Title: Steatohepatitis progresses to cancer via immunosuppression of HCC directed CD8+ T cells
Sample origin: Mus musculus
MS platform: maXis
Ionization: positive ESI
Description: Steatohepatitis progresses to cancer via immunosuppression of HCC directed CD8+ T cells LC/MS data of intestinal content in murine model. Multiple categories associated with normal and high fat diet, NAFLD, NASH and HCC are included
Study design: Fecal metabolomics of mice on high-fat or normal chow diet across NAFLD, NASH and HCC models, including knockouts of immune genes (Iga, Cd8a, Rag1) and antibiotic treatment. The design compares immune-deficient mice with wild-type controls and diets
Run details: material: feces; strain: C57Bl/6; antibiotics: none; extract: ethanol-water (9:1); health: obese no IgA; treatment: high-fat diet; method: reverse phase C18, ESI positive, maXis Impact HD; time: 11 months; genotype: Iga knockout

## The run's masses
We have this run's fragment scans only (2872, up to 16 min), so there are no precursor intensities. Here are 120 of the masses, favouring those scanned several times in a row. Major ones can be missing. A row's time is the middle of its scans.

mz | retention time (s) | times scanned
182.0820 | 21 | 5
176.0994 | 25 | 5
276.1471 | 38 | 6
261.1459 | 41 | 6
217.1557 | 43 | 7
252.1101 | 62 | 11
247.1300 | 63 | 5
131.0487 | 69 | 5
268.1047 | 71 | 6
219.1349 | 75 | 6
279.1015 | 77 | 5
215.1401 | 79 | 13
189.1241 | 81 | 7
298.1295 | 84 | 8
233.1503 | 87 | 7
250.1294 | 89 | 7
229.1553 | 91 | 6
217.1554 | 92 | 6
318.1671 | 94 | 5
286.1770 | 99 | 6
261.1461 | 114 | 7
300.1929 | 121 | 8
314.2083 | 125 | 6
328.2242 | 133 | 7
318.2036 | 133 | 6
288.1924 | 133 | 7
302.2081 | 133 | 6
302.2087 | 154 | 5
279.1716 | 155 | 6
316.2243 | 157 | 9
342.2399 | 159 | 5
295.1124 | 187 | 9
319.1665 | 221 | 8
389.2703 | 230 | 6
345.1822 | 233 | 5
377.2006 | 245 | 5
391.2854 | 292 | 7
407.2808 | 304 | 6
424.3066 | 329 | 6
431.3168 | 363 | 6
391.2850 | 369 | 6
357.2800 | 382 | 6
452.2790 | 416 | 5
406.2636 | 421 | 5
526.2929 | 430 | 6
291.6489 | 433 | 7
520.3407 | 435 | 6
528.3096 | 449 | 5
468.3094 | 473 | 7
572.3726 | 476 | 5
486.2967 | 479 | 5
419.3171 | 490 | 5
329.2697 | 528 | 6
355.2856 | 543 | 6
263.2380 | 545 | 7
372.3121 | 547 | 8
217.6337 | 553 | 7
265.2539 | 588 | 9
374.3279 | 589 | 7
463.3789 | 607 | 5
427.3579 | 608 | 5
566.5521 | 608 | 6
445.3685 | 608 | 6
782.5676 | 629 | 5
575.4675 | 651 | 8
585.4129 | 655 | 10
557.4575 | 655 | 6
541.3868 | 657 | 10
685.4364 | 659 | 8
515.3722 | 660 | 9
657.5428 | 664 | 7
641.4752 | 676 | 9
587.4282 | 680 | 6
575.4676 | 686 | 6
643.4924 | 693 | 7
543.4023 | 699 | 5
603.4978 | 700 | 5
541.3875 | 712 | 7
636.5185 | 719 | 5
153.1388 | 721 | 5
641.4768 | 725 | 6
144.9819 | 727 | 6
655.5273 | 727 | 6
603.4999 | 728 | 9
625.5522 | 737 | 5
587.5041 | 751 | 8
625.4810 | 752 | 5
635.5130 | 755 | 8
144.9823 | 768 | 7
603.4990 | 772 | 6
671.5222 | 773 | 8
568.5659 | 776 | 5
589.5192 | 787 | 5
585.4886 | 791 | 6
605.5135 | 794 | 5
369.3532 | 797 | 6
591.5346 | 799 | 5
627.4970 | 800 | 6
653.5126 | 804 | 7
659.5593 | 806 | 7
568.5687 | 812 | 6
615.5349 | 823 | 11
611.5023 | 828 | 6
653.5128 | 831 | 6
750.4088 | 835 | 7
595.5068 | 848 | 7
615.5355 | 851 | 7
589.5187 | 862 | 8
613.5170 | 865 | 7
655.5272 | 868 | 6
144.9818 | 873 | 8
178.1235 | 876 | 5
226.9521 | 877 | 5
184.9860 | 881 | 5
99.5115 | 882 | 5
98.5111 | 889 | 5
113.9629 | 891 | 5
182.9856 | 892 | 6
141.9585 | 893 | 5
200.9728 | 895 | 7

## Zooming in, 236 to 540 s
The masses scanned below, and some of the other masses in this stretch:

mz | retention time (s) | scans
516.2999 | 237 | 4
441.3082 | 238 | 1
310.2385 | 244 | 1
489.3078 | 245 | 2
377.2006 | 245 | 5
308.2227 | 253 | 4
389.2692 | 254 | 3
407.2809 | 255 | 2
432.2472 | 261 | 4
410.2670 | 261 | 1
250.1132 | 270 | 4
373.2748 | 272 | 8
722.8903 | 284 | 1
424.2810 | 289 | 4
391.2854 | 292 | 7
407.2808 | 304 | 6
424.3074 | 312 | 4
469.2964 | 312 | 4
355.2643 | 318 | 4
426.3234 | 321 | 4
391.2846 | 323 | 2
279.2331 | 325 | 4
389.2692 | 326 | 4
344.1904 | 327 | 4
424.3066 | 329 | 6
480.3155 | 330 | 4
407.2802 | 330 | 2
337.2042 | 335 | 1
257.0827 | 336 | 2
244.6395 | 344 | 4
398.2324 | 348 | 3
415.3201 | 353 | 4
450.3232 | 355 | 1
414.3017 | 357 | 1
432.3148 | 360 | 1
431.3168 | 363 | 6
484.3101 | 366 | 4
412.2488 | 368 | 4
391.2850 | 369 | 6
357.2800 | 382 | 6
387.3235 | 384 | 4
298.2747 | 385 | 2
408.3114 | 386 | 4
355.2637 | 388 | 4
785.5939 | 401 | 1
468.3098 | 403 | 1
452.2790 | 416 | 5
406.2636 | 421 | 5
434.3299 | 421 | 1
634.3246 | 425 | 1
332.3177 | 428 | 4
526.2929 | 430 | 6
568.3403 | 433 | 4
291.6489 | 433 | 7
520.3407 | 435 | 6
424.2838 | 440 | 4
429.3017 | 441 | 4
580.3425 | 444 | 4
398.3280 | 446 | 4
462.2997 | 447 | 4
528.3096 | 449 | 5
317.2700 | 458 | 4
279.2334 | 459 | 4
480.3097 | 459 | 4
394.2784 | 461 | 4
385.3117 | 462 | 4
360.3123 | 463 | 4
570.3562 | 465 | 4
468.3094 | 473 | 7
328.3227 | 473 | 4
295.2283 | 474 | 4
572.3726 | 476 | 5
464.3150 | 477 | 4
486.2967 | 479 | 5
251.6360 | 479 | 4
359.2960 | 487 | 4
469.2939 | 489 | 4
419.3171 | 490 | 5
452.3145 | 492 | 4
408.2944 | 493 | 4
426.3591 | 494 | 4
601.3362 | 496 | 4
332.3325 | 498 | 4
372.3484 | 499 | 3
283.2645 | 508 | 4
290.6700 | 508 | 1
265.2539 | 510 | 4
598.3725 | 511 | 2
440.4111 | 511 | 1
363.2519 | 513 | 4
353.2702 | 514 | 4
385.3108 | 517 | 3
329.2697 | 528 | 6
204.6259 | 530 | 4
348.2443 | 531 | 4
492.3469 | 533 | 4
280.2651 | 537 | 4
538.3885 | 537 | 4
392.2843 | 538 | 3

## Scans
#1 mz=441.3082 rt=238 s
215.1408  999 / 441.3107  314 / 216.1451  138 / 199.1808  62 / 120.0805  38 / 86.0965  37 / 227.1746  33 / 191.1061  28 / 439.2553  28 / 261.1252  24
C22H41N4O5+; most likely C22H40N4O5 as [M+H]+. No structure assigned. Confidence 0.95. Likely class: Polypeptides.
Candidates for C22H40N4O5 [M+H]+, with the chance of each: CC(C)CC(N)C(=O)NC(CC(C)C)C(=O)N1CCCC1C(=O)NC(C(=O)O)C(C)C (in silico): 0.05; CCC(C)C(NC(=O)C(N)CC(C)C)C(=O)N1CCCC1C(=O)NC(C(=O)O)C(C)C (in silico): 0.03; CCC(C)C(N)C(=O)NC(CC(C)C)C(=O)N1CCCC1C(=O)NC(C(=O)O)C(C)C (in silico): 0.03; not listed: 0.89

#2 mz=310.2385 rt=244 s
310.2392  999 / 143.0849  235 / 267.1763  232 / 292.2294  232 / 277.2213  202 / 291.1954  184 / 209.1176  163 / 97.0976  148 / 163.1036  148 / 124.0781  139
Assigned ions: 209.1176 C12H17O3+, 143.0849 C11H11+. The ion is C18H32NO3+.

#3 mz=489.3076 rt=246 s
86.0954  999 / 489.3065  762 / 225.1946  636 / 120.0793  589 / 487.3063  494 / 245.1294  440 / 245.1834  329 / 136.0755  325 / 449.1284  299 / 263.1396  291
Tentative composition C26H41N4O5+. This scan alone may not settle the call.

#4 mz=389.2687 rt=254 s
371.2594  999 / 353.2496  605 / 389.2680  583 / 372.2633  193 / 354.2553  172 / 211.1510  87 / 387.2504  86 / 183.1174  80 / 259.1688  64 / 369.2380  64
The ion is C24H37O4+. Confidence 1.00. Likely class: Steroids and steroid derivatives.

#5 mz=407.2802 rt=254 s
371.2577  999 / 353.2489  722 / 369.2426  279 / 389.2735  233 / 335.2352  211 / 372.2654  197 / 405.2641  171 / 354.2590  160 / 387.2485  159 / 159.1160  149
Level 4: C24H39O5+.

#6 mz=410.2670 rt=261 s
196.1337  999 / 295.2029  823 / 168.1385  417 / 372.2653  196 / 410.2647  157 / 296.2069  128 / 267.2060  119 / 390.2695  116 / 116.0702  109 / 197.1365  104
C21H36N3O5+; most likely C21H35N3O5 as [M+H]+. No structure assigned. Confidence 0.95. Likely class: Carboxylic acids and derivatives.

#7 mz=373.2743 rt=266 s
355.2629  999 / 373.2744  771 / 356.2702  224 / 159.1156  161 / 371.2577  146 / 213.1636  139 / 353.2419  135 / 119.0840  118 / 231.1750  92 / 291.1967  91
The ion is C24H37O3+. Confidence 0.97. Likely class: Steroids and steroid derivatives.

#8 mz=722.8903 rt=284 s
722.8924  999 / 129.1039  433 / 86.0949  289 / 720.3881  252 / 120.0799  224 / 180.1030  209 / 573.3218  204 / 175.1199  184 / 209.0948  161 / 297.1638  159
Fragments with one fitting formula: 120.0799 C8H10N+.

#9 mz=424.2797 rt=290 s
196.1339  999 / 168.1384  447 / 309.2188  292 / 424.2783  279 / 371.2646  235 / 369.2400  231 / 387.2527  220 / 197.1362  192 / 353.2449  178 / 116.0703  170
C22H38N3O5+; most likely C22H37N3O5 as [M+H]+. No structure assigned. Confidence 0.92.

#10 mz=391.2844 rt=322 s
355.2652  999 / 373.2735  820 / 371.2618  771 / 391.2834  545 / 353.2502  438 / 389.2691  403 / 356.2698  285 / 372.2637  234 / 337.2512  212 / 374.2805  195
Assigned ions: 373.2735 C24H37O3+, 355.2652 C24H35O2+, 337.2512 C24H33O+. The ion is C24H39O4+. Confidence 1.00. Likely class: Steroids and steroid derivatives. May be an in-source fragment.

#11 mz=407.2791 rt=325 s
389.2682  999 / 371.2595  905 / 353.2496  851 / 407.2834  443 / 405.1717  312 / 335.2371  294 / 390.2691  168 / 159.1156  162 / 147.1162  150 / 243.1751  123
Peaks explained: 389.2682 C24H37O4+, 371.2595 C24H35O3+, 335.2371 C24H31O+. The ion is C24H39O5+. Confidence 0.99. Likely class: Steroids and steroid derivatives. May be an in-source fragment.

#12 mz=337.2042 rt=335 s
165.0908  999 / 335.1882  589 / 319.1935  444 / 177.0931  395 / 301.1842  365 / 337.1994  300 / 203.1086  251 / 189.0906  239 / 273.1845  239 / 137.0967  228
Precursor loses H2O to 319.1935. Fragments with one fitting formula: 137.0967 C9H13O+.

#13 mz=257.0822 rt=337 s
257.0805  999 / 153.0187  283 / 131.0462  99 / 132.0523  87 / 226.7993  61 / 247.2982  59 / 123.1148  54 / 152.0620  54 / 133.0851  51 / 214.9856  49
[M+H]+ of C15H12O4; a weak lead is Pinocembrin, O=C1CC(c2ccccc2)Oc2cc(O)cc(O)c21 or something close to it.

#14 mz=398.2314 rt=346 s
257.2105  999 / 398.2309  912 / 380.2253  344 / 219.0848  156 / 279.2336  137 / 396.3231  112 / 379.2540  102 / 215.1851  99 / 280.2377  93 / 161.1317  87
Peaks explained: 257.2105 C15H29O3+, 161.1317 C12H17+. Lipid: LPE 12:0 (C17H36NO7P, [M+H]+). The spectrum gives chain length, not branching or attachment site.

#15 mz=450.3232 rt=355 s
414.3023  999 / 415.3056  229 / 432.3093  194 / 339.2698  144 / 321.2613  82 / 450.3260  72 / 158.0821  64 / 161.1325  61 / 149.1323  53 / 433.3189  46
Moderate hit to Glycoursodeoxycholic acid, CC(CCC(=O)NCC(=O)O)C1CCC2C3C(O)CC4CC(O)CCC4(C)C3CCC12C; C26H43NO5 as [M+H]+. The formula is firmer than the structure. Ambiguous: glycodeoxycholic acid (CC(CCC(=O)NCC(=O)O)C1CCC2C3CCC4CC(O)CCC4(C)C3CC(O)C12C) fits too. Compound class: Lipids and lipid-like molecules / Steroids and steroid derivatives.

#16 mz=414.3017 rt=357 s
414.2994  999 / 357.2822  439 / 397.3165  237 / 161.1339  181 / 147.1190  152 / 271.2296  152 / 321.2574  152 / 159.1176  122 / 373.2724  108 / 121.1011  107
Appears at about the same time as scan 15, and the two masses fit one molecule, C26H43NO5, as [M+H]+ there and [M+H-2H2O]+ here. That would make the ion C26H40NO3+.

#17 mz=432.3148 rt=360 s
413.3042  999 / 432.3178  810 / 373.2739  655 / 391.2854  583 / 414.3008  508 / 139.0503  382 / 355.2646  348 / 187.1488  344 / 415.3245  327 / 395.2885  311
Fragments with one fitting formula: 139.0503 C6H7N2O2+.

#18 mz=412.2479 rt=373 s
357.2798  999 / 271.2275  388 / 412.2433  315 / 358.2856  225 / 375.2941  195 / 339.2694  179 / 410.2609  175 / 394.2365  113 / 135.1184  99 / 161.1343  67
Fragment formulas: 394.2365 C18H37NO6P+, 271.2275 C16H31O3+. LPE 13:0, C18H38NO7P, [M+H]+; lysophosphatidylethanolamine by its class-specific fragments. Branching and the place of the chain on the backbone are not determined.

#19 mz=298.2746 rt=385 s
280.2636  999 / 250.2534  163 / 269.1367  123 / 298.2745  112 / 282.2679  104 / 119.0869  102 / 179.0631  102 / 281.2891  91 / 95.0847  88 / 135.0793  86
Fragment formulas: 280.2636 C18H34NO+, 250.2534 C17H32N+, 95.0847 C7H11+. The ion is C18H36NO2+. Confidence 1.00.

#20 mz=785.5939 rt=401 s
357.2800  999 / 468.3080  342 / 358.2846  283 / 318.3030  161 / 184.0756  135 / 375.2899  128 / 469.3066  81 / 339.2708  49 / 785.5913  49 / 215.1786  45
The ion is C48H81O8+. Confidence 1.00. Likely class: Steroids and steroid derivatives.

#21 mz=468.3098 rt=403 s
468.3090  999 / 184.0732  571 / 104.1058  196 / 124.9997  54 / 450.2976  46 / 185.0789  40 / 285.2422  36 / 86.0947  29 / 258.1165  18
lysophosphatidylcholine; LPC 14:0; C22H46NO7P; [M+H]+.

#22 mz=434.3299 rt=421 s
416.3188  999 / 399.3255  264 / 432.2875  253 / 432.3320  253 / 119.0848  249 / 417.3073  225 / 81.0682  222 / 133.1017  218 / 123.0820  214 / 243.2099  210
Precursor loses H2O to 416.3188. Fragments with one fitting formula: 133.1017 C10H13+, 119.0848 C9H11+.

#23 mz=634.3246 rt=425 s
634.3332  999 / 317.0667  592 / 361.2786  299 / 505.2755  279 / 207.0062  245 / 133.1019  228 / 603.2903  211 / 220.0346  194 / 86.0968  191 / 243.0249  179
Fragments with one fitting formula: 133.1019 C10H13+, 86.0968 C5H12N+.

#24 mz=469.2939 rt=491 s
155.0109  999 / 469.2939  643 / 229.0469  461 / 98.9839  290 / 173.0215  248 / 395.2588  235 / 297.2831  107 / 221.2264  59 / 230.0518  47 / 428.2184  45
[M+H]+ of LPG O-16:1, C22H45O8P. Confidence 0.92.

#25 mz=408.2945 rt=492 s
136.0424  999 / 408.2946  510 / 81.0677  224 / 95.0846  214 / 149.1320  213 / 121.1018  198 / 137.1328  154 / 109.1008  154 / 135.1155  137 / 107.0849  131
Fragment formulas: 149.1320 C11H17+, 136.0424 C4H10NO2S+, 121.1018 C9H13+, 95.0846 C7H11+. C24H42NO2S+; most likely C24H41NO2S as [M+H]+. No structure assigned. Confidence 0.94. Likely class: Prenol lipids.
Candidates for C24H41NO2S [M+H]+, with the chance of each: COC(=O)C(N)CSCC=C(C)CCC=C(C)CCC=C(C)CCC=C(C)C: 0.33; COC(=O)C(CS)NCC=C(C)CCC=C(C)CCC=C(C)CCC=C(C)C: 0.05; COC(=O)C(N)CSC(C=C(C)CCC=C(C)C)CC=C(C)CCC=C(C)C: 0.03; not listed: 0.59

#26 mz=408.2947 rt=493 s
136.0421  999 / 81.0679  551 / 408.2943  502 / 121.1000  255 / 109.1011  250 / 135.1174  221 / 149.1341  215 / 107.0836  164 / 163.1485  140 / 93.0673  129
C24H42NO2S+; most likely C24H41NO2S as [M+H]+. No structure assigned. Confidence 0.93. Likely class: Prenol lipids.
Candidates for C24H41NO2S [M+H]+, with the chance of each: COC(=O)C(N)CSCC=C(C)CCC=C(C)CCC=C(C)CCC=C(C)C: 0.37; COC(=O)C(CS)NCC=C(C)CCC=C(C)CCC=C(C)CCC=C(C)C: 0.04; COC(=O)C(N)CSC(C=C(C)CCC=C(C)C)CC=C(C)CCC=C(C)C: 0.03; not listed: 0.56

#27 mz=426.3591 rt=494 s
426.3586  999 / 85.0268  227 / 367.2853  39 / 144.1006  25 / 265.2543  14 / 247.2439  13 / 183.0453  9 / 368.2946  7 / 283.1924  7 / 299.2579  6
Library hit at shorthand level: CAR 18:1 | C25H47NO4 | [M+H]+. The chain is known only by its carbons and double bonds. Compound class: acylcarnitine.

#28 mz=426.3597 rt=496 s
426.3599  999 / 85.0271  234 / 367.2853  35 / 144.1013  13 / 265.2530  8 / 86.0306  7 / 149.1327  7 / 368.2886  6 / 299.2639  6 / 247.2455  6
[M+H]+ of CAR 18:1, C25H47NO4; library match, given at the level the spectrum supports. (acylcarnitine)

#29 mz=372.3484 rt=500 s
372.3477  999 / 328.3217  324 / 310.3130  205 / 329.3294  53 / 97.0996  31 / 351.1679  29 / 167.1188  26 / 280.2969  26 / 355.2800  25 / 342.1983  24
The ion is C22H46NO3+. Confidence 0.92.

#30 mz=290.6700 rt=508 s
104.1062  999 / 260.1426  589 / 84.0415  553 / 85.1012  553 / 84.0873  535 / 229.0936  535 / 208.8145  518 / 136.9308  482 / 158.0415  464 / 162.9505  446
Fragments with one fitting formula: 85.1012 C6H13+.

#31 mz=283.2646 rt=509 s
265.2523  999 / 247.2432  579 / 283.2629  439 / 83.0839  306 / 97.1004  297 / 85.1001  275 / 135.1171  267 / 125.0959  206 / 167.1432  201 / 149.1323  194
The ion is C18H35O2+. Confidence 1.00.

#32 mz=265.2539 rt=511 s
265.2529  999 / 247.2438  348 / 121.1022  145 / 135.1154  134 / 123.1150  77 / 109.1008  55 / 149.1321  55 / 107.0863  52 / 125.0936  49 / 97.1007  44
Precursor loses H2O to 247.2438. The ion is C18H33O+.

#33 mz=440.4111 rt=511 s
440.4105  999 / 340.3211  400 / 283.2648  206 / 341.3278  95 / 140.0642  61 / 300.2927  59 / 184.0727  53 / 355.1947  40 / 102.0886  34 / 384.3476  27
Assigned product ions: 384.3476 C23H46NO3+, 340.3211 C21H42NO2+, 283.2648 C18H35O2+. Tentative composition C27H54NO3+. Confidence 0.82.

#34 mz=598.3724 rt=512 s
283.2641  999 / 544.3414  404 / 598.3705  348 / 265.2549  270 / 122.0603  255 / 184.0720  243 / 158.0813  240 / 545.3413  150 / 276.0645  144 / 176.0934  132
Precursor loses 3 H2O to 544.3414. Fragments with one fitting formula: 158.0813 C7H12NO3+, 122.0603 C7H8NO+.

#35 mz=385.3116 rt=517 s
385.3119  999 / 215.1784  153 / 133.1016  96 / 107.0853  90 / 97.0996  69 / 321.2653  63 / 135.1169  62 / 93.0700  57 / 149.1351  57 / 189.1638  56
Assigned product ions: 215.1784 C16H23+, 189.1638 C14H21+, 135.1169 C10H15+, 133.1016 C10H13+, 107.0853 C8H11+, 93.0700 C7H9+. The ion is C26H41O2+. Confidence 0.92.

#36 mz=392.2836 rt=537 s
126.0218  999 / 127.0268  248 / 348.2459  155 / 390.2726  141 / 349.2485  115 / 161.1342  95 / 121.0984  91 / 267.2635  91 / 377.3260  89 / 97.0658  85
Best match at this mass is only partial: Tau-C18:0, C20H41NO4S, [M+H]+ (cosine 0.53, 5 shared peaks).

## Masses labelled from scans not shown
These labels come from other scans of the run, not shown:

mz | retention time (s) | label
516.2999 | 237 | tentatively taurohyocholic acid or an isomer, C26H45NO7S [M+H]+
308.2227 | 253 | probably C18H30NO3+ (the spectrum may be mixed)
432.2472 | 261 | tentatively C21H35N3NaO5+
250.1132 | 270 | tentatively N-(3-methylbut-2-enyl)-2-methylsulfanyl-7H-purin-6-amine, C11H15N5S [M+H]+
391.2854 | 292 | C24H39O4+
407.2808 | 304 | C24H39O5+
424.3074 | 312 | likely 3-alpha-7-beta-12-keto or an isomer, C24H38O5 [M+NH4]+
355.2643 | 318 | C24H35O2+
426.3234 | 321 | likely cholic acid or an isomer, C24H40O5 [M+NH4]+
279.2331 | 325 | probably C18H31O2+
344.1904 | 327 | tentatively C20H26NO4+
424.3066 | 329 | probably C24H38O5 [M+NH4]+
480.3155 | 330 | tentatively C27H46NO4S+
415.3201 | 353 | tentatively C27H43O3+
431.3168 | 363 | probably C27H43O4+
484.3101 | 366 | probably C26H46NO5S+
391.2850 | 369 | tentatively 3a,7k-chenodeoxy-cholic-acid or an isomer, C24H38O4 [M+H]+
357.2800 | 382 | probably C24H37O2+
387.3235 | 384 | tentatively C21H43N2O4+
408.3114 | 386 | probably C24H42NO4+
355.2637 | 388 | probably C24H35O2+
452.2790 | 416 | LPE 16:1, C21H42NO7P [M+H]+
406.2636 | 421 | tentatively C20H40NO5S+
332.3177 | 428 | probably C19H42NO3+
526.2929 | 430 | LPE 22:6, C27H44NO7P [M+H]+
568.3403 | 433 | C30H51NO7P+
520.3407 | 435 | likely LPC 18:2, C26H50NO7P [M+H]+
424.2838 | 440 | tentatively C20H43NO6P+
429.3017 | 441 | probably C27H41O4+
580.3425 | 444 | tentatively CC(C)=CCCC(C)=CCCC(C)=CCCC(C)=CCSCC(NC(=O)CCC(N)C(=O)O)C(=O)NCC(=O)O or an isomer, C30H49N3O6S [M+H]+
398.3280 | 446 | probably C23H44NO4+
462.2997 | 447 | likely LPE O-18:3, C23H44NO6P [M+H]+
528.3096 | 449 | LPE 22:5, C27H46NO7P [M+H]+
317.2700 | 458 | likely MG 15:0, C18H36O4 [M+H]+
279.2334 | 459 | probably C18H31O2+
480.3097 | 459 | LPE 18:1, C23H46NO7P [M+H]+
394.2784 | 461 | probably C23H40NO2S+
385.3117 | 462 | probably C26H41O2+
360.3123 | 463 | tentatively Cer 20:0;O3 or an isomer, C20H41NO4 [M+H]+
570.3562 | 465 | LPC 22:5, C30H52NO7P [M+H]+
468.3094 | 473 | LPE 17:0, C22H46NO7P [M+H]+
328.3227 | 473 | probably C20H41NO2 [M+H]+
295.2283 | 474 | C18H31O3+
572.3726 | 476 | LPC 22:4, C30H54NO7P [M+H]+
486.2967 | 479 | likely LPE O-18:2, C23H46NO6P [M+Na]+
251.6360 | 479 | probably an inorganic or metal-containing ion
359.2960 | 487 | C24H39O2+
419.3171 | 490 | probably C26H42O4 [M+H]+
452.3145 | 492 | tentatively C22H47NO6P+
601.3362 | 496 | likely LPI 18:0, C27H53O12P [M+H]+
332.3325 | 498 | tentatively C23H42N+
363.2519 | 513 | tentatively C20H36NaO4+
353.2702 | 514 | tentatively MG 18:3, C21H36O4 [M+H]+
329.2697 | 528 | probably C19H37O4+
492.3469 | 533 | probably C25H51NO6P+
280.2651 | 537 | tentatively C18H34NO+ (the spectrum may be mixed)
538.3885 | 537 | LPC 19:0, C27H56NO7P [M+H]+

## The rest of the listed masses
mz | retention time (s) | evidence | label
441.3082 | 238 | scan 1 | probably C22H40N4O5 [M+H]+
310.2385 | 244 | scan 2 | probably C18H32NO3+
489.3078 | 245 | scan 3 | tentatively C26H41N4O5+
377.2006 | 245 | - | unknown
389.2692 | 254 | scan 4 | C24H37O4+
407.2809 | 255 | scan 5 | C24H39O5+
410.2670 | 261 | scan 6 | probably C21H35N3O5 [M+H]+
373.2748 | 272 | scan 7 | C24H37O3+
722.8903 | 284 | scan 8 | unknown
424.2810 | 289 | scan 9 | probably C22H37N3O5 [M+H]+
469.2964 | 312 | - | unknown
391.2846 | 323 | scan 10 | C24H39O4+
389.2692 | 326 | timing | probably [M+H-H2O]+ of the molecule that gives 424.3066 (C24H38O5)
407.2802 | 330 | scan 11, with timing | probably [M+H]+ of the molecule that gives 424.3066 (C24H38O5)
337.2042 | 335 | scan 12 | unknown
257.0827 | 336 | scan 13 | tentatively Pinocembrin or an isomer, C15H12O4 [M+H]+
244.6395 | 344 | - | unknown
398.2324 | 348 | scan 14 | LPE 12:0, C17H36NO7P [M+H]+
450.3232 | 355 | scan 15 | tentatively Glycoursodeoxycholic acid or an isomer, C26H43NO5 [M+H]+
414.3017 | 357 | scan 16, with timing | probably [M+H-2H2O]+ of the molecule that gives 450.3232 (tentatively Glycoursodeoxycholic acid or an isomer)
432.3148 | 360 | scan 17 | unknown
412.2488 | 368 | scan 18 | LPE 13:0, C18H38NO7P [M+H]+
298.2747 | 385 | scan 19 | C18H36NO2+
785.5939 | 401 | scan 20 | C48H81O8+
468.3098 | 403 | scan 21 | LPC 14:0, C22H46NO7P [M+H]+
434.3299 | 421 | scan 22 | unknown
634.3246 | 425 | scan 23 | unknown
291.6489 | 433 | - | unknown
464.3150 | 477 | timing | probably [M+H]+ of the molecule that gives 486.2967 (likely LPE O-18:2)
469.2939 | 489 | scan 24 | LPG O-16:1, C22H45O8P [M+H]+
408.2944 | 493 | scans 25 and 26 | probably C24H41NO2S [M+H]+
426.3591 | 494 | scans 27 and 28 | putatively CAR 18:1, C25H47NO4 [M+H]+
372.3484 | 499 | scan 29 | C22H46NO3+
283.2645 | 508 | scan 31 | C18H35O2+
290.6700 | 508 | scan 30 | unknown
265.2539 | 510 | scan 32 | probably C18H33O+
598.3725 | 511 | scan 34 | unknown
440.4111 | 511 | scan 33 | tentatively C27H54NO3+
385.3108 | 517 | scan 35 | C26H41O2+
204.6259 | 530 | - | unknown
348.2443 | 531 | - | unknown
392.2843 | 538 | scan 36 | unknown

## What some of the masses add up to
- At 329 s, 3 masses probably come from one molecule, C24H38O5: 424.3066 [M+NH4]+, 407.2802 [M+H]+ and 389.2692 [M+H-H2O]+.
- At 355 s, 2 masses probably come from one molecule, tentatively Glycoursodeoxycholic acid or an isomer (C26H43NO5): 450.3232 [M+H]+ and 414.3017 [M+H-2H2O]+.
- At 479 s, 2 masses probably come from one molecule, likely LPE O-18:2 (C23H46NO6P): 486.2967 [M+Na]+ and 464.3150 [M+H]+.